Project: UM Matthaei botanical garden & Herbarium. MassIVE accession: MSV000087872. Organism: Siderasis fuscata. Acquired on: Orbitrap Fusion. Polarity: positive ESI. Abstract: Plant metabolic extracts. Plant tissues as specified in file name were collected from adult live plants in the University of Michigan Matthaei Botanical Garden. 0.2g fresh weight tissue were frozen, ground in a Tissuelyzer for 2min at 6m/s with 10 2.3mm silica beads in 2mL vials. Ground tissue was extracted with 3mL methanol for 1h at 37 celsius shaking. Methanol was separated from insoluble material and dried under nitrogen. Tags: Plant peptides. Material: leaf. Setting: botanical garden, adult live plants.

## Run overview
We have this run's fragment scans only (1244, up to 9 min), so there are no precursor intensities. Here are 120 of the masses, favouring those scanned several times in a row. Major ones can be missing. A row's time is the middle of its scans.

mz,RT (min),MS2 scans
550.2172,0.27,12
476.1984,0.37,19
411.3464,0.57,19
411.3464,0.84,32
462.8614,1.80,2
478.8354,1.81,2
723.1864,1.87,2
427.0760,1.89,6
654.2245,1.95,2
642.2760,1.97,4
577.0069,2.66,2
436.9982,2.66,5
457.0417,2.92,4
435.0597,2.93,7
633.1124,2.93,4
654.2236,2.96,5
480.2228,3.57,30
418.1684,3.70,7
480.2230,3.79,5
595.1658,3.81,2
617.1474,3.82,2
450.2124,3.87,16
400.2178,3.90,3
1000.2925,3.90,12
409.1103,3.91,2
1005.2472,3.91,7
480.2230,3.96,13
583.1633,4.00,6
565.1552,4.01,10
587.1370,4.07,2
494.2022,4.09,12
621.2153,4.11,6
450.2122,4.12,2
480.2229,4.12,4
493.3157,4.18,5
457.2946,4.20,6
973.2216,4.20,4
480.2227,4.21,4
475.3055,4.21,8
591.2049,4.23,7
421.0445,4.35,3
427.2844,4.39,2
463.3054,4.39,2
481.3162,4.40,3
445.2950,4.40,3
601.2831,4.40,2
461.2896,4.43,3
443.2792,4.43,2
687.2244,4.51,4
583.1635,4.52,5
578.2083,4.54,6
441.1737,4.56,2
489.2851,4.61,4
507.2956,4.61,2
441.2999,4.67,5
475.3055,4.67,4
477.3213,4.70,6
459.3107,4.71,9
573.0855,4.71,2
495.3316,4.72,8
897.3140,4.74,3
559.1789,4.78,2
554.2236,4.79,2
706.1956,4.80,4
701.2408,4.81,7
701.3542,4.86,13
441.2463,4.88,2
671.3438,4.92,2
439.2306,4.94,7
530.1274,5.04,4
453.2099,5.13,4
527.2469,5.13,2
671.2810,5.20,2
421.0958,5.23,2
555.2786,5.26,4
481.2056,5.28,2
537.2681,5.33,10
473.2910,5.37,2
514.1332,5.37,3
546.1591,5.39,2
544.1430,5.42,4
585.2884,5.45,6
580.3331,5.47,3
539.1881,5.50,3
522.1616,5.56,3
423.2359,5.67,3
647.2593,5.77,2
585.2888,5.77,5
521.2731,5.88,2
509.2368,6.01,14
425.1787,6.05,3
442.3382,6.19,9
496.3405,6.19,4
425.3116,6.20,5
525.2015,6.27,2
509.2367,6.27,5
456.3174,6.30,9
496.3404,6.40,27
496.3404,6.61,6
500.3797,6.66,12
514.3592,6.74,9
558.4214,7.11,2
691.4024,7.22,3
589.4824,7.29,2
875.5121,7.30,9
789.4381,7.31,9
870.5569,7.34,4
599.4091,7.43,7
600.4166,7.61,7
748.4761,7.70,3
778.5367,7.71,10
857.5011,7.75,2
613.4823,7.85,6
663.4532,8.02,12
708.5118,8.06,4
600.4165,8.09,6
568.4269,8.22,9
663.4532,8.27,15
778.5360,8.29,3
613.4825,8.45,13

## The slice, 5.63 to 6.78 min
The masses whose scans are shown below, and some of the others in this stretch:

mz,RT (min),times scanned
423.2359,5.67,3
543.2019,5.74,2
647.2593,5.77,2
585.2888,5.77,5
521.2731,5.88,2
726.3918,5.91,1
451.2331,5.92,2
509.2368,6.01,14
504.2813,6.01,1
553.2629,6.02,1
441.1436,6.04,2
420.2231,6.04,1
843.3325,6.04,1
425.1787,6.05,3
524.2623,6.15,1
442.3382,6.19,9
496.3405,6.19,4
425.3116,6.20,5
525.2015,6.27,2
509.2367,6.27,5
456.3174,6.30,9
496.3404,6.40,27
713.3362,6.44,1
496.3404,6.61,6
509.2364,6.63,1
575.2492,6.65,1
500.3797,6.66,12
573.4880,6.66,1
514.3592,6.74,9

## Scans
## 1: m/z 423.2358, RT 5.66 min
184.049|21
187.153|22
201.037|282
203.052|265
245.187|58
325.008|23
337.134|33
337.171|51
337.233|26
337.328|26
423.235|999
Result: Ion C21H36NaO7+, likely [M+Na]+ of C21H36O7; structure open. Estimated probability 0.96.
Peaks: 201.037 = C6H10NaO6+; 203.052 = C6H12NaO6+; 245.187 = C15H26NaO+; 423.235 = C21H36NaO7+ (precursor)

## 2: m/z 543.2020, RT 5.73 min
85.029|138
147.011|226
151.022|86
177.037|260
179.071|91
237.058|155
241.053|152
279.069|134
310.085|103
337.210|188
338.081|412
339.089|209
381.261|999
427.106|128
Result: Best ion formula, uncertain: C30H32NaO8+. This ion alone may not settle the call.

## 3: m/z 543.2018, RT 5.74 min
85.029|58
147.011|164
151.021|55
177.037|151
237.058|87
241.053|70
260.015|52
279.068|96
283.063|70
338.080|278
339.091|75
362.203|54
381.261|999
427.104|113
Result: Best ion formula, uncertain: C30H32NaO8+. This ion alone may not settle the call. Some main peaks are unassigned, so the spectrum may be mixed.

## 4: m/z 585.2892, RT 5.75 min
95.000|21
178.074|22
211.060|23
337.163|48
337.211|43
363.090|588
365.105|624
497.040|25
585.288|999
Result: Best ion formula, uncertain: C27H46NaO12+. Estimated probability 0.84.
Peaks: 337.163 = C16H26NaO6+; 363.090 = C12H20NaO11+; 365.105 = C12H22NaO11+; 585.288 = C27H46NaO12+ (precursor)

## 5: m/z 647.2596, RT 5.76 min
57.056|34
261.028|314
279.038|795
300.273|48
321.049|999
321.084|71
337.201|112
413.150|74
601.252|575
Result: Candidate ion formulas, none certain: C35H39N2O10+ 0.42.

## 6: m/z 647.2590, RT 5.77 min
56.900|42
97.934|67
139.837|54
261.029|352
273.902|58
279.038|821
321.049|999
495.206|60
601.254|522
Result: Candidate ion formulas, none certain: C35H39N2O10+ 0.30. Losses from the precursor: CH2O2 to 601.254.

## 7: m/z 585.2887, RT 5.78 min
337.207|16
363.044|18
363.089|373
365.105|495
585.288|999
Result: Best ion formula, uncertain: C27H46NaO12+. Estimated probability 0.83.
Peaks: 363.089 = C12H20NaO11+; 365.105 = C12H22NaO11+; 585.288 = C27H46NaO12+ (precursor)

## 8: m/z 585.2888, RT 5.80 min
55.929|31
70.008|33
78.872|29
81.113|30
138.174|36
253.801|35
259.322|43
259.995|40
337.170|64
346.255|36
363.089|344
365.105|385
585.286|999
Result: Best ion formula, uncertain: C27H46NaO12+. This scan alone may not settle the call. Estimated probability 0.83.
Peaks: 363.089 = C12H20NaO11+; 365.105 = C12H22NaO11+; 585.286 = C27H46NaO12+ (precursor)

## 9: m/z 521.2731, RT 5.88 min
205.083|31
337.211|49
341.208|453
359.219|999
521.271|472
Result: Best ion formula, uncertain: C26H42NaO9+. Estimated probability 0.53.
Peaks: 341.208 = C20H30NaO3+; 359.219 = C20H32NaO4+; 521.271 = C26H42NaO9+ (precursor)

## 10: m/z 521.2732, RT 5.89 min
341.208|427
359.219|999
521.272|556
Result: Best ion formula, uncertain: C26H42NaO9+. Estimated probability 0.68.
Peaks: 341.208 = C20H30NaO3+; 359.219 = C20H32NaO4+; 521.272 = C26H42NaO9+ (precursor)

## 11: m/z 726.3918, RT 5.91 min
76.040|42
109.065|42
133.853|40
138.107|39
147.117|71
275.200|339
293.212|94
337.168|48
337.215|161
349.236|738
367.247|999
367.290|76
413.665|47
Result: Best ion formula, uncertain: C33H60NO16+. Estimated probability 0.68.
Peaks: 109.065 = C7H9O+; 147.117 = C11H15+; 275.200 = C18H27O2+; 293.212 = C18H29O3+; 337.215 = C23H29O2+; 367.247 = C21H35O5+

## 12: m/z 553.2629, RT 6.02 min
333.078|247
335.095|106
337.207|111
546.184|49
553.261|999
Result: Ion formula C26H42NaO11+; adduct and structure open. Estimated probability 0.92.
Peaks: 333.078 = C11H18NaO10+; 335.095 = C11H20NaO10+; 553.261 = C26H42NaO11+ (precursor)

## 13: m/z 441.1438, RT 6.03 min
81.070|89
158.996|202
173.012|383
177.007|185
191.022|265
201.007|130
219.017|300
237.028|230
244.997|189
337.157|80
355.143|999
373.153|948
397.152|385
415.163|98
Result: Losses from the precursor: C3H2O3 to 355.143. By mass alone: 81.070 C6H9+.

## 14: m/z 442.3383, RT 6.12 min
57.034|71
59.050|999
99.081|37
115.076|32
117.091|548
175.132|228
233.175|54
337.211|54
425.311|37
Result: [M+NH4]+ of C21H44O8, probably PPG (7), CC(O)COC(C)COC(C)COC(C)COC(C)COC(C)COC(C)CO. Estimated probability 0.86. Likely class: Organooxygen compounds.
Peaks: 57.034 = C3H5O+; 59.050 = C3H7O+; 117.091 = C6H13O2+; 175.132 = C9H19O3+; 233.175 = C12H25O4+
Ranked candidates for C21H44O8 [M+NH4]+: PPG (7), CC(O)COC(C)COC(C)COC(C)COC(C)COC(C)COC(C)CO 0.86; CC(O)COCC(C)OCC(C)OCC(C)OCC(C)OCC(C)OCC(C)O 0.03; none of these 0.11

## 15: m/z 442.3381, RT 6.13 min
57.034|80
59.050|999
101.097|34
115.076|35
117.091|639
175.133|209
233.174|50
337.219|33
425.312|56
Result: [M+NH4]+ of C21H44O8, probably PPG (7), CC(O)COC(C)COC(C)COC(C)COC(C)COC(C)COC(C)CO. Estimated probability 0.86. Likely class: Organooxygen compounds.
Peaks: 57.034 = C3H5O+; 59.050 = C3H7O+; 117.091 = C6H13O2+; 175.133 = C9H19O3+; 233.174 = C12H25O4+; 425.312 = C21H45O8+
Ranked candidates for C21H44O8 [M+NH4]+: PPG (7), CC(O)COC(C)COC(C)COC(C)COC(C)COC(C)COC(C)CO 0.86; CC(O)COCC(C)OCC(C)OCC(C)OCC(C)OCC(C)OCC(C)O 0.03; none of these 0.11

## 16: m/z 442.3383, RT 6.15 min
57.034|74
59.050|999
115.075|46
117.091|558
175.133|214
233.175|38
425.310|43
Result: [M+NH4]+ of C21H44O8, probably PPG (7), CC(O)COC(C)COC(C)COC(C)COC(C)COC(C)COC(C)CO. Estimated probability 0.86. Likely class: Organooxygen compounds.
Peaks: 57.034 = C3H5O+; 59.050 = C3H7O+; 115.075 = C6H11O2+; 117.091 = C6H13O2+; 175.133 = C9H19O3+; 425.310 = C21H45O8+
Ranked candidates for C21H44O8 [M+NH4]+: PPG (7), CC(O)COC(C)COC(C)COC(C)COC(C)COC(C)COC(C)CO 0.86; CC(O)COCC(C)OCC(C)OCC(C)OCC(C)OCC(C)OCC(C)O 0.03; none of these 0.11

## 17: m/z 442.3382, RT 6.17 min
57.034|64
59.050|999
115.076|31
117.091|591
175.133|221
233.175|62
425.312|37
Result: [M+NH4]+ of C21H44O8, probably PPG (7), CC(O)COC(C)COC(C)COC(C)COC(C)COC(C)COC(C)CO. Estimated probability 0.86. Likely class: Organooxygen compounds.
Peaks: 57.034 = C3H5O+; 59.050 = C3H7O+; 117.091 = C6H13O2+; 175.133 = C9H19O3+; 233.175 = C12H25O4+
Ranked candidates for C21H44O8 [M+NH4]+: PPG (7), CC(O)COC(C)COC(C)COC(C)COC(C)COC(C)COC(C)CO 0.86; CC(O)COCC(C)OCC(C)OCC(C)OCC(C)OCC(C)OCC(C)O 0.03; none of these 0.11

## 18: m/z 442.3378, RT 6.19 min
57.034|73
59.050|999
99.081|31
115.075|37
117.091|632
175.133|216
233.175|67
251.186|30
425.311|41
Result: [M+NH4]+ of C21H44O8, probably PPG (7), CC(O)COC(C)COC(C)COC(C)COC(C)COC(C)COC(C)CO. Estimated probability 0.86. Likely class: Organooxygen compounds.
Peaks: 57.034 = C3H5O+; 59.050 = C3H7O+; 117.091 = C6H13O2+; 175.133 = C9H19O3+; 233.175 = C12H25O4+; 425.311 = C21H45O8+
Ranked candidates for C21H44O8 [M+NH4]+: PPG (7), CC(O)COC(C)COC(C)COC(C)COC(C)COC(C)COC(C)CO 0.86; CC(O)COCC(C)OCC(C)OCC(C)OCC(C)OCC(C)OCC(C)O 0.03; none of these 0.11

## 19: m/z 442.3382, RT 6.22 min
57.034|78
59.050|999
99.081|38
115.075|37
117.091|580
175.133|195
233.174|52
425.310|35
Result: [M+NH4]+ of C21H44O8, probably PPG (7), CC(O)COC(C)COC(C)COC(C)COC(C)COC(C)COC(C)CO. Estimated probability 0.86. Likely class: Organooxygen compounds.
Peaks: 57.034 = C3H5O+; 59.050 = C3H7O+; 117.091 = C6H13O2+; 175.133 = C9H19O3+; 233.174 = C12H25O4+
Ranked candidates for C21H44O8 [M+NH4]+: PPG (7), CC(O)COC(C)COC(C)COC(C)COC(C)COC(C)COC(C)CO 0.86; CC(O)COCC(C)OCC(C)OCC(C)OCC(C)OCC(C)OCC(C)O 0.03; none of these 0.11

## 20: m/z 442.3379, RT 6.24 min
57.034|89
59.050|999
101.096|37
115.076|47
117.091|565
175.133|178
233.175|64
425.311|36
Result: [M+NH4]+ of C21H44O8, probably PPG (7), CC(O)COC(C)COC(C)COC(C)COC(C)COC(C)COC(C)CO. Estimated probability 0.86. Likely class: Organooxygen compounds.
Peaks: 57.034 = C3H5O+; 59.050 = C3H7O+; 115.076 = C6H11O2+; 117.091 = C6H13O2+; 175.133 = C9H19O3+; 233.175 = C12H25O4+
Ranked candidates for C21H44O8 [M+NH4]+: PPG (7), CC(O)COC(C)COC(C)COC(C)COC(C)COC(C)COC(C)CO 0.86; CC(O)COCC(C)OCC(C)OCC(C)OCC(C)OCC(C)OCC(C)O 0.03; none of these 0.11

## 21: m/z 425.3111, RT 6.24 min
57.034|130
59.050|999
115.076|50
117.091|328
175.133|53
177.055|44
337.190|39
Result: Elutes with scan 14, and together they fit one molecule, C21H44O8, as [M+NH4]+ there and [M+H]+ here. Putatively PPG (7) (C21H44O8, [M+H]+): CC(O)COC(C)COC(C)COC(C)COC(C)COC(C)COC(C)CO Stereochemistry is not determined. (Organic oxygen compounds > Organooxygen compounds).
Peaks: 57.034 = C3H5O+; 59.050 = C3H7O+; 115.076 = C6H11O2+; 117.091 = C6H13O2+; 175.133 = C9H19O3+

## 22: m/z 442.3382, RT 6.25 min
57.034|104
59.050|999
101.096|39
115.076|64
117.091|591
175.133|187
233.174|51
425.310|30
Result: [M+NH4]+ of C21H44O8, probably PPG (7), CC(O)COC(C)COC(C)COC(C)COC(C)COC(C)COC(C)CO. Estimated probability 0.86. Likely class: Organooxygen compounds.
Peaks: 57.034 = C3H5O+; 59.050 = C3H7O+; 115.076 = C6H11O2+; 117.091 = C6H13O2+; 175.133 = C9H19O3+; 233.174 = C12H25O4+
Ranked candidates for C21H44O8 [M+NH4]+: PPG (7), CC(O)COC(C)COC(C)COC(C)COC(C)COC(C)COC(C)CO 0.86; CC(O)COCC(C)OCC(C)OCC(C)OCC(C)OCC(C)OCC(C)O 0.03; none of these 0.11

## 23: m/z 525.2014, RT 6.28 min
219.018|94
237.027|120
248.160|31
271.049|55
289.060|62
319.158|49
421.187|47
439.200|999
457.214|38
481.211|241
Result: Losses from the precursor: CO2 to 481.211, C3H2O3 to 439.200.

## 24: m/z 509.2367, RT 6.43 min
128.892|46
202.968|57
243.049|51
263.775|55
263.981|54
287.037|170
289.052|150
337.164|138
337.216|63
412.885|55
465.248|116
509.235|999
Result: Ion C24H38NaO10+, likely [M+Na]+ of C24H38O10; structure open. This scan alone may not settle the call. Estimated probability 0.90.
Peaks: 243.049 = C8H12NaO7+; 287.037 = C9H12NaO9+; 289.052 = C9H14NaO9+; 337.216 = C23H29O2+; 465.248 = C23H38NaO8+; 509.235 = C24H38NaO10+ (precursor)

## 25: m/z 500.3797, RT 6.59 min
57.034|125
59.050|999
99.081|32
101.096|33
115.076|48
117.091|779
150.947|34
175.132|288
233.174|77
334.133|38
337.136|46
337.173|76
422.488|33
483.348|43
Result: [M+NH4]+ of C24H50O9, probably PPG (8), CC(O)COC(C)COC(C)COC(C)COC(C)COC(C)COC(C)COC(C)CO. Estimated probability 0.72. Likely class: Organooxygen compounds.
Peaks: 57.034 = C3H5O+; 59.050 = C3H7O+; 115.076 = C6H11O2+; 117.091 = C6H13O2+; 175.132 = C9H19O3+; 233.174 = C12H25O4+
Ranked candidates for C24H50O9 [M+NH4]+: PPG (8), CC(O)COC(C)COC(C)COC(C)COC(C)COC(C)COC(C)COC(C)CO 0.72; CC(O)COC(C)COC(C)COC(C)COCC(C)OCC(C)OCC(C)OCC(C)O 0.06; none of these 0.22

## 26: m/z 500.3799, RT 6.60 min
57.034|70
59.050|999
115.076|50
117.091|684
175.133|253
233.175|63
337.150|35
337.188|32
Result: [M+NH4]+ of C24H50O9, probably PPG (8), CC(O)COC(C)COC(C)COC(C)COC(C)COC(C)COC(C)COC(C)CO. Estimated probability 0.72. Likely class: Organooxygen compounds.
Peaks: 57.034 = C3H5O+; 59.050 = C3H7O+; 115.076 = C6H11O2+; 117.091 = C6H13O2+; 175.133 = C9H19O3+; 233.175 = C12H25O4+
Ranked candidates for C24H50O9 [M+NH4]+: PPG (8), CC(O)COC(C)COC(C)COC(C)COC(C)COC(C)COC(C)COC(C)CO 0.72; CC(O)COC(C)COC(C)COC(C)COCC(C)OCC(C)OCC(C)OCC(C)O 0.06; none of these 0.22

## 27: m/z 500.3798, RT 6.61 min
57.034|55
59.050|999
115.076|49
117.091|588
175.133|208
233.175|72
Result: [M+NH4]+ of C24H50O9, probably PPG (8), CC(O)COC(C)COC(C)COC(C)COC(C)COC(C)COC(C)COC(C)CO. Estimated probability 0.72. Likely class: Organooxygen compounds.
Peaks: 57.034 = C3H5O+; 59.050 = C3H7O+; 115.076 = C6H11O2+; 117.091 = C6H13O2+; 175.133 = C9H19O3+; 233.175 = C12H25O4+
Ranked candidates for C24H50O9 [M+NH4]+: PPG (8), CC(O)COC(C)COC(C)COC(C)COC(C)COC(C)COC(C)COC(C)CO 0.72; CC(O)COC(C)COC(C)COC(C)COCC(C)OCC(C)OCC(C)OCC(C)O 0.06; none of these 0.22

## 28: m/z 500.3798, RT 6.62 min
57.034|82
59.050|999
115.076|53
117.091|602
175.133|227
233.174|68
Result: [M+NH4]+ of C24H50O9, probably PPG (8), CC(O)COC(C)COC(C)COC(C)COC(C)COC(C)COC(C)COC(C)CO. Estimated probability 0.72. Likely class: Organooxygen compounds.
Peaks: 57.034 = C3H5O+; 59.050 = C3H7O+; 115.076 = C6H11O2+; 117.091 = C6H13O2+; 175.133 = C9H19O3+; 233.174 = C12H25O4+
Ranked candidates for C24H50O9 [M+NH4]+: PPG (8), CC(O)COC(C)COC(C)COC(C)COC(C)COC(C)COC(C)COC(C)CO 0.72; CC(O)COC(C)COC(C)COC(C)COCC(C)OCC(C)OCC(C)OCC(C)O 0.06; none of these 0.22

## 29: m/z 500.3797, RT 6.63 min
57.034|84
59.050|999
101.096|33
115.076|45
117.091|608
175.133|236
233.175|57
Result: [M+NH4]+ of C24H50O9, probably PPG (8), CC(O)COC(C)COC(C)COC(C)COC(C)COC(C)COC(C)COC(C)CO. Estimated probability 0.72. Likely class: Organooxygen compounds.
Peaks: 57.034 = C3H5O+; 59.050 = C3H7O+; 115.076 = C6H11O2+; 117.091 = C6H13O2+; 175.133 = C9H19O3+; 233.175 = C12H25O4+
Ranked candidates for C24H50O9 [M+NH4]+: PPG (8), CC(O)COC(C)COC(C)COC(C)COC(C)COC(C)COC(C)COC(C)CO 0.72; CC(O)COC(C)COC(C)COC(C)COCC(C)OCC(C)OCC(C)OCC(C)O 0.06; none of these 0.22

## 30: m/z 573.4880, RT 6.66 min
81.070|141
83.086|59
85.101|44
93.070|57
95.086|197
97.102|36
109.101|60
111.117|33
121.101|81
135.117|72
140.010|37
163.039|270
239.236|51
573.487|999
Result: Best ion formula, uncertain: C37H65O4+.
Peaks: 81.070 = C6H9+; 83.086 = C6H11+; 85.101 = C6H13+; 93.070 = C7H9+; 95.086 = C7H11+; 97.102 = C7H13+; 109.101 = C8H13+; 111.117 = C8H15+; 121.101 = C9H13+; 135.117 = C10H15+; 140.010 = C6H4O4+•; 163.039 = C9H7O3+; 239.236 = C16H31O+; 573.487 = C37H65O4+ (precursor)

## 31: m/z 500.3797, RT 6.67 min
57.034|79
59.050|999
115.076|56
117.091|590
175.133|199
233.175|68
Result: [M+NH4]+ of C24H50O9, probably PPG (8), CC(O)COC(C)COC(C)COC(C)COC(C)COC(C)COC(C)COC(C)CO. Estimated probability 0.72. Likely class: Organooxygen compounds.
Peaks: 57.034 = C3H5O+; 59.050 = C3H7O+; 115.076 = C6H11O2+; 117.091 = C6H13O2+; 175.133 = C9H19O3+; 233.175 = C12H25O4+
Ranked candidates for C24H50O9 [M+NH4]+: PPG (8), CC(O)COC(C)COC(C)COC(C)COC(C)COC(C)COC(C)COC(C)CO 0.72; CC(O)COC(C)COC(C)COC(C)COCC(C)OCC(C)OCC(C)OCC(C)O 0.06; none of these 0.22

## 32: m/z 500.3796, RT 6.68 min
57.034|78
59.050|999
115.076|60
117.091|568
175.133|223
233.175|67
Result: [M+NH4]+ of C24H50O9, probably PPG (8), CC(O)COC(C)COC(C)COC(C)COC(C)COC(C)COC(C)COC(C)CO. Estimated probability 0.72. Likely class: Organooxygen compounds.
Peaks: 57.034 = C3H5O+; 59.050 = C3H7O+; 115.076 = C6H11O2+; 117.091 = C6H13O2+; 175.133 = C9H19O3+; 233.175 = C12H25O4+
Ranked candidates for C24H50O9 [M+NH4]+: PPG (8), CC(O)COC(C)COC(C)COC(C)COC(C)COC(C)COC(C)COC(C)CO 0.72; CC(O)COC(C)COC(C)COC(C)COCC(C)OCC(C)OCC(C)OCC(C)O 0.06; none of these 0.22

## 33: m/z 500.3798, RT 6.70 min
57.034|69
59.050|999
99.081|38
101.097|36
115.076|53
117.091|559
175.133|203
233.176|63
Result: [M+NH4]+ of C24H50O9, probably PPG (8), CC(O)COC(C)COC(C)COC(C)COC(C)COC(C)COC(C)COC(C)CO. Estimated probability 0.72. Likely class: Organooxygen compounds.
Peaks: 57.034 = C3H5O+; 59.050 = C3H7O+; 115.076 = C6H11O2+; 117.091 = C6H13O2+; 175.133 = C9H19O3+; 233.176 = C12H25O4+
Ranked candidates for C24H50O9 [M+NH4]+: PPG (8), CC(O)COC(C)COC(C)COC(C)COC(C)COC(C)COC(C)COC(C)CO 0.72; CC(O)COC(C)COC(C)COC(C)COCC(C)OCC(C)OCC(C)OCC(C)O 0.06; none of these 0.22

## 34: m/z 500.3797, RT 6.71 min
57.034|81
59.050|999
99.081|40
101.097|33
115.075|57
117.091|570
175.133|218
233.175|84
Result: [M+NH4]+ of C24H50O9, probably PPG (8), CC(O)COC(C)COC(C)COC(C)COC(C)COC(C)COC(C)COC(C)CO. Estimated probability 0.72. Likely class: Organooxygen compounds.
Peaks: 57.034 = C3H5O+; 59.050 = C3H7O+; 99.081 = C6H11O+; 115.075 = C6H11O2+; 117.091 = C6H13O2+; 175.133 = C9H19O3+; 233.175 = C12H25O4+
Ranked candidates for C24H50O9 [M+NH4]+: PPG (8), CC(O)COC(C)COC(C)COC(C)COC(C)COC(C)COC(C)COC(C)CO 0.72; CC(O)COC(C)COC(C)COC(C)COCC(C)OCC(C)OCC(C)OCC(C)O 0.06; none of these 0.22

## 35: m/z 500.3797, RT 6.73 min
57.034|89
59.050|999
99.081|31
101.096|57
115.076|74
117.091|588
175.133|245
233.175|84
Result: [M+NH4]+ of C24H50O9, probably PPG (8), CC(O)COC(C)COC(C)COC(C)COC(C)COC(C)COC(C)COC(C)CO. Estimated probability 0.72. Likely class: Organooxygen compounds.
Peaks: 57.034 = C3H5O+; 59.050 = C3H7O+; 101.096 = C6H13O+; 115.076 = C6H11O2+; 117.091 = C6H13O2+; 175.133 = C9H19O3+; 233.175 = C12H25O4+
Ranked candidates for C24H50O9 [M+NH4]+: PPG (8), CC(O)COC(C)COC(C)COC(C)COC(C)COC(C)COC(C)COC(C)CO 0.72; CC(O)COC(C)COC(C)COC(C)COCC(C)OCC(C)OCC(C)OCC(C)O 0.06; none of these 0.22

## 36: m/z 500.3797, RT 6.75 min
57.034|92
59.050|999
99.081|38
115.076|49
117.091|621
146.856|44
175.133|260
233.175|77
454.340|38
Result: [M+NH4]+ of C24H50O9, probably PPG (8), CC(O)COC(C)COC(C)COC(C)COC(C)COC(C)COC(C)COC(C)CO. Estimated probability 0.72. Likely class: Organooxygen compounds.
Peaks: 57.034 = C3H5O+; 59.050 = C3H7O+; 115.076 = C6H11O2+; 117.091 = C6H13O2+; 175.133 = C9H19O3+; 233.175 = C12H25O4+
Ranked candidates for C24H50O9 [M+NH4]+: PPG (8), CC(O)COC(C)COC(C)COC(C)COC(C)COC(C)COC(C)COC(C)CO 0.72; CC(O)COC(C)COC(C)COC(C)COCC(C)OCC(C)OCC(C)OCC(C)O 0.06; none of these 0.22

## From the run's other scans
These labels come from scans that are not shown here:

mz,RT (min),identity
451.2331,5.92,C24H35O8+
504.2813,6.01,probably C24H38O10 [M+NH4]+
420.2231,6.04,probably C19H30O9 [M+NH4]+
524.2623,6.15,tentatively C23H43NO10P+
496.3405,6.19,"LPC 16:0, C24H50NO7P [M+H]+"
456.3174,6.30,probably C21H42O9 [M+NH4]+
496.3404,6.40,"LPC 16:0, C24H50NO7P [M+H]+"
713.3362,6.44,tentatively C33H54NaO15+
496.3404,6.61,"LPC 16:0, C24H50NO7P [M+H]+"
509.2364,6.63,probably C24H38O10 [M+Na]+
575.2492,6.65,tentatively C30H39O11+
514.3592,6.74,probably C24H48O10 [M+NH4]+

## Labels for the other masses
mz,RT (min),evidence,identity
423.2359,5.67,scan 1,probably C21H36O7 [M+Na]+
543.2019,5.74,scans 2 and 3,tentatively C30H32NaO8+
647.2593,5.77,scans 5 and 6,unknown
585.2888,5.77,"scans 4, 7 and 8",tentatively C27H46NaO12+
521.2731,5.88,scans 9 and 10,tentatively C26H42NaO9+
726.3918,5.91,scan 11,tentatively C33H60NO16+
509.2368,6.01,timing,probably [M+Na]+ of the molecule that gives 504.2813 (C24H38O10)
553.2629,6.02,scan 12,C26H42NaO11+
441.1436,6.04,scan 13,unknown
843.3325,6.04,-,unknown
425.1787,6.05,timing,probably [M+Na]+ of the molecule that gives 420.2231 (C19H30O9)
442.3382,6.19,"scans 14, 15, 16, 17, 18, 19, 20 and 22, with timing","probably [M+NH4]+ of the molecule that gives 425.3116 (putatively PPG (7)), usually a lab contaminant"
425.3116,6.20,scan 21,"putatively PPG (7), C21H44O8 [M+H]+, usually a lab contaminant"
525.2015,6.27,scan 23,unknown
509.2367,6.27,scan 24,probably C24H38O10 [M+Na]+
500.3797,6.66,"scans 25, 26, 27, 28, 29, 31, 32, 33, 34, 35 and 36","likely PPG (8), C24H50O9 [M+NH4]+, usually a lab contaminant"
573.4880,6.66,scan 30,tentatively C37H65O4+

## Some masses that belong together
- At 6.01 min, 2 masses probably come from one molecule, C24H38O10: 504.2813 [M+NH4]+ and 509.2368 [M+Na]+.
- At 6.04 min, 2 masses probably come from one molecule, C19H30O9: 420.2231 [M+NH4]+ and 425.1787 [M+Na]+.
- At 6.20 min, 2 masses probably come from one molecule, putatively PPG (7) (C21H44O8), usually a lab contaminant: 425.3116 [M+H]+ and 442.3382 [M+NH4]+.